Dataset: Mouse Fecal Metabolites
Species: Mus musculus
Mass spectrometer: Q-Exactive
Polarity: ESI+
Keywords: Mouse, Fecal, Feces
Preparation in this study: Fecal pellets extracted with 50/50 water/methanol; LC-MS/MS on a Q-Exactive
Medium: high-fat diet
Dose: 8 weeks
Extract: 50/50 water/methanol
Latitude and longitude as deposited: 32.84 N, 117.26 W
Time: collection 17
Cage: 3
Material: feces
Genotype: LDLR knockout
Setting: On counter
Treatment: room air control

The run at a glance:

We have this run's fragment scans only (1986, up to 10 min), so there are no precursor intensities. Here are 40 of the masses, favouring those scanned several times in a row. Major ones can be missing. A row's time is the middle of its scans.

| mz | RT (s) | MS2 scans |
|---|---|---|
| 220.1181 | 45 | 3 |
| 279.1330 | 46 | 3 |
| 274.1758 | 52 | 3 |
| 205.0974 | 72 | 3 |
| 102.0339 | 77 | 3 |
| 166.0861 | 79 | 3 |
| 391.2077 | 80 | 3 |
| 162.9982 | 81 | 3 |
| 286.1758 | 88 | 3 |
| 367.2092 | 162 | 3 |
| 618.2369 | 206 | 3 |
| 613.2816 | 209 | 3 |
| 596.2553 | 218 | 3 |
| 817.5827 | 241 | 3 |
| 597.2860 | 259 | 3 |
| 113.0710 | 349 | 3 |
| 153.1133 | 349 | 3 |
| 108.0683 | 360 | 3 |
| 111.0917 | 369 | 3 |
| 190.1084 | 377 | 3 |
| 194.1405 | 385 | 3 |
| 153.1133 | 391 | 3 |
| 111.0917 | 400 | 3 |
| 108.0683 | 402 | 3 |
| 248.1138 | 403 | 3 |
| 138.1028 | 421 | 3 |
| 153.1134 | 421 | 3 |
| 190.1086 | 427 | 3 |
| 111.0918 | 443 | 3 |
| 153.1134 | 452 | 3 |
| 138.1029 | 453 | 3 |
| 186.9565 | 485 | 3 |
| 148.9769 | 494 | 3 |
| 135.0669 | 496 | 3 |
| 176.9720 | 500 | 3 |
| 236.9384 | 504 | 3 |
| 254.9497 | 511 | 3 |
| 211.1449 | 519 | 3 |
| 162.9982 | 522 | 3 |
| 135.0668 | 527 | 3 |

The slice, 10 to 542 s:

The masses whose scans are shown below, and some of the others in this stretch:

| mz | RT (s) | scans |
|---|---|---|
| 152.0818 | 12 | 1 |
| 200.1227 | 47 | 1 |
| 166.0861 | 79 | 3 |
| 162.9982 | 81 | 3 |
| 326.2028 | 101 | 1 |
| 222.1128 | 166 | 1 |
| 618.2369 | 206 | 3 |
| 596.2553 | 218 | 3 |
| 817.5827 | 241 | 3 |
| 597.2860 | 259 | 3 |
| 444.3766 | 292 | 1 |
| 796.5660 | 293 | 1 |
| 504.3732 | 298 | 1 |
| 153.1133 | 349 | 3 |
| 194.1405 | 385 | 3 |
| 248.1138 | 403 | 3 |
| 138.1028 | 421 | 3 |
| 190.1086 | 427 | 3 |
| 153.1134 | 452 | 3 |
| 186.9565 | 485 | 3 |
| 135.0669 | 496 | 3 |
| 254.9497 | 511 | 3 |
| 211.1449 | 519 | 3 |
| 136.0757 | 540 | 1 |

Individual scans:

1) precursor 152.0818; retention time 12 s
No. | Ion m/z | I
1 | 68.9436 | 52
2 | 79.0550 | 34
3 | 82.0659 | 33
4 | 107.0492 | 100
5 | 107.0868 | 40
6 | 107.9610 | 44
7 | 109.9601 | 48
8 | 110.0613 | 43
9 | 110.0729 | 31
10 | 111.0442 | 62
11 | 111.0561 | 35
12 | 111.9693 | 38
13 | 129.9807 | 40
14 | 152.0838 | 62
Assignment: By mass alone: 111.0561 C5H7N2O+, 82.0659 C5H8N+, 79.0550 C6H7+.

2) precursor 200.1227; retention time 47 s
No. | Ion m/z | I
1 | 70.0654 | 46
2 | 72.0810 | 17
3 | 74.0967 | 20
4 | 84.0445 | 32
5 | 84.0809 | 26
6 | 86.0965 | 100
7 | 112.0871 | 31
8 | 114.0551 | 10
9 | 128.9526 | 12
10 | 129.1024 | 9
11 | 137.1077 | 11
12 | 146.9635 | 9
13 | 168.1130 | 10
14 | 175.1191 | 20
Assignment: By mass alone: 137.1077 C8H13N2+, 86.0965 C5H12N+, 84.0809 C5H10N+, 74.0967 C4H12N+, 72.0810 C4H10N+, 70.0654 C4H8N+. Possible markers: 86.0965 (leucine or isoleucine immonium), 84.0809 (lysine or pipecolate immonium), 70.0654 (proline immonium).

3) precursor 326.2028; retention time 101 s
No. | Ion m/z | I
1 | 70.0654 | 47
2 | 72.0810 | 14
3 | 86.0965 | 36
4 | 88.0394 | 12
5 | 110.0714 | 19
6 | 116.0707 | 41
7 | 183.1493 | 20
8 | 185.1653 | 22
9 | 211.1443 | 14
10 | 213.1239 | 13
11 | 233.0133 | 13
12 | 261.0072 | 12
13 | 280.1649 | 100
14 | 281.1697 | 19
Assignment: By mass alone: 116.0707 C5H10NO2+, 88.0394 C3H6NO2+, 86.0965 C5H12N+, 72.0810 C4H10N+, 70.0654 C4H8N+. Possible markers: 86.0965 (leucine or isoleucine immonium), 70.0654 (proline immonium).

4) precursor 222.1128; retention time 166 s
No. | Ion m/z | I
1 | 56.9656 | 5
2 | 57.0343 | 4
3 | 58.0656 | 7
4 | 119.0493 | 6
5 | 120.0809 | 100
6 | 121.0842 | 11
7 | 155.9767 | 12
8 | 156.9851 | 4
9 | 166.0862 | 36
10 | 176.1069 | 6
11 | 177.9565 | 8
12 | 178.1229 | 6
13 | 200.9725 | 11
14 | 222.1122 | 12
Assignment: C12H15NO3, [M+H]+: CCC(=O)NC(Cc1ccccc1)C(=O)O or an isomer (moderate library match).
Fragment ions: 119.0493 = C8H7O+; 120.0809 = C8H10N+; 166.0862 = C9H12NO2+; 178.1229 = C11H16NO+; 222.1122 = C12H16NO3+ precursor

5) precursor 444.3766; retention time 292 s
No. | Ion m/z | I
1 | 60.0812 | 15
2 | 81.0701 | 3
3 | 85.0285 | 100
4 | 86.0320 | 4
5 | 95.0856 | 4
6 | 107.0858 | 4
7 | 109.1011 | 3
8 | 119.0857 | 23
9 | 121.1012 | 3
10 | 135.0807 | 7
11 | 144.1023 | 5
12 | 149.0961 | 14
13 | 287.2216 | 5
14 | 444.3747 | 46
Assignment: By mass alone: 119.0857 C9H11+, 85.0285 C4H5O2+, 60.0812 C3H10N+. Possible markers: 85.0285 (the acylcarnitine marker).

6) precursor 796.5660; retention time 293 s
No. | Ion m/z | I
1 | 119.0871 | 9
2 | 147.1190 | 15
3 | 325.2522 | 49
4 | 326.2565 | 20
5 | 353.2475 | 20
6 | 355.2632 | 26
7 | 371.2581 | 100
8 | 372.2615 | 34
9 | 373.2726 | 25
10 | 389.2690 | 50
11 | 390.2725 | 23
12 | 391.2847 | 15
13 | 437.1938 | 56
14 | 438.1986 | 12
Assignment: Tentative composition C48H78NO8+.
Fragment ions: 325.2522 = C23H33O+; 353.2475 = C24H33O2+; 355.2632 = C24H35O2+; 371.2581 = C24H35O3+; 373.2726 = C24H37O3+; 389.2690 = C24H37O4+; 391.2847 = C24H39O4+; 437.1938 = C26H29O6+
Chance of each structure for C48H74O8 [M+NH4]+: 13% CC(CCC(=O)O)C1CCC2C3CCC4CC(OC(=O)CCC(C)C5CCC6C7C(O)CC8CC(O)CCC8(C)C7CC(=O)C56C)CCC4(C)C3CC(=O)C12C (in silico); 87% other

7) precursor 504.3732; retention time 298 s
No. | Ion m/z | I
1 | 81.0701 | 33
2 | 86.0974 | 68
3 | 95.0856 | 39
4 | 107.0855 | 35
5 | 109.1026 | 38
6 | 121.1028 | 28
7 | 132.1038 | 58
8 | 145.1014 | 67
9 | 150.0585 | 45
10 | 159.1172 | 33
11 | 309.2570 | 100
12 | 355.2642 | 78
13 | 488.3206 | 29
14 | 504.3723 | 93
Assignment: By mass alone: 159.1172 C12H15+, 145.1014 C11H13+, 107.0855 C8H11+, 95.0856 C7H11+, 86.0974 C5H12N+, 81.0701 C6H9+.

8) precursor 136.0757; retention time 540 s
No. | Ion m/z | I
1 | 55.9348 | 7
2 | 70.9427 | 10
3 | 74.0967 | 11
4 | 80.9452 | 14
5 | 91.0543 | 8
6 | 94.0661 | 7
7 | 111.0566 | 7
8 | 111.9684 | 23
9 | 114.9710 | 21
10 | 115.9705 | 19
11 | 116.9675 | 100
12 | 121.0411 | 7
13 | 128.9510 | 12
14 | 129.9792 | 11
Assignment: Tentative composition C8H10NO+. Some main peaks are unassigned, so the spectrum may be mixed.

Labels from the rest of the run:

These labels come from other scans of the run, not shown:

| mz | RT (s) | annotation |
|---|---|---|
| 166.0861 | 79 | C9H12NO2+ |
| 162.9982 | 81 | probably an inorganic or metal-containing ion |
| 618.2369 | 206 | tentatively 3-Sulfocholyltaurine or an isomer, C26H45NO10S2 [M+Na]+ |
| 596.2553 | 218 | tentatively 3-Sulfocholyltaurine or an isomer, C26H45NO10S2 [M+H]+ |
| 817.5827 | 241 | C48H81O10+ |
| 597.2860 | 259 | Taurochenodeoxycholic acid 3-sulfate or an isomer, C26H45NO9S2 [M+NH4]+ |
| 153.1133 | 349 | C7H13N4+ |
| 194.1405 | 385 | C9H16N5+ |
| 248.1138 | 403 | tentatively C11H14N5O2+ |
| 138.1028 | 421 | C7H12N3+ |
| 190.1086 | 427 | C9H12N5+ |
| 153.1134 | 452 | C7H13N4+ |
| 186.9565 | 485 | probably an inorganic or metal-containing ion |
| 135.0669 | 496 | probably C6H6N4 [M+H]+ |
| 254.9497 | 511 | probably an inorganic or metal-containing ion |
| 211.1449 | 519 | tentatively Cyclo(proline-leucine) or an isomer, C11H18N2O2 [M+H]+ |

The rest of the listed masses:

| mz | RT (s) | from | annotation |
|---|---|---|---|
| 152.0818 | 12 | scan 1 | no label |
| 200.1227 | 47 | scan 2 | no label |
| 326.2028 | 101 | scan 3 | no label |
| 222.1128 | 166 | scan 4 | tentatively CCC(=O)NC(Cc1ccccc1)C(=O)O or an isomer, C12H15NO3 [M+H]+ |
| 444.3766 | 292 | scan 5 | no label |
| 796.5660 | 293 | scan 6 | tentatively C48H78NO8+ |
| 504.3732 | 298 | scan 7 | no label |
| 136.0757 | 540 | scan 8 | tentatively C8H10NO+ (the spectrum may be mixed) |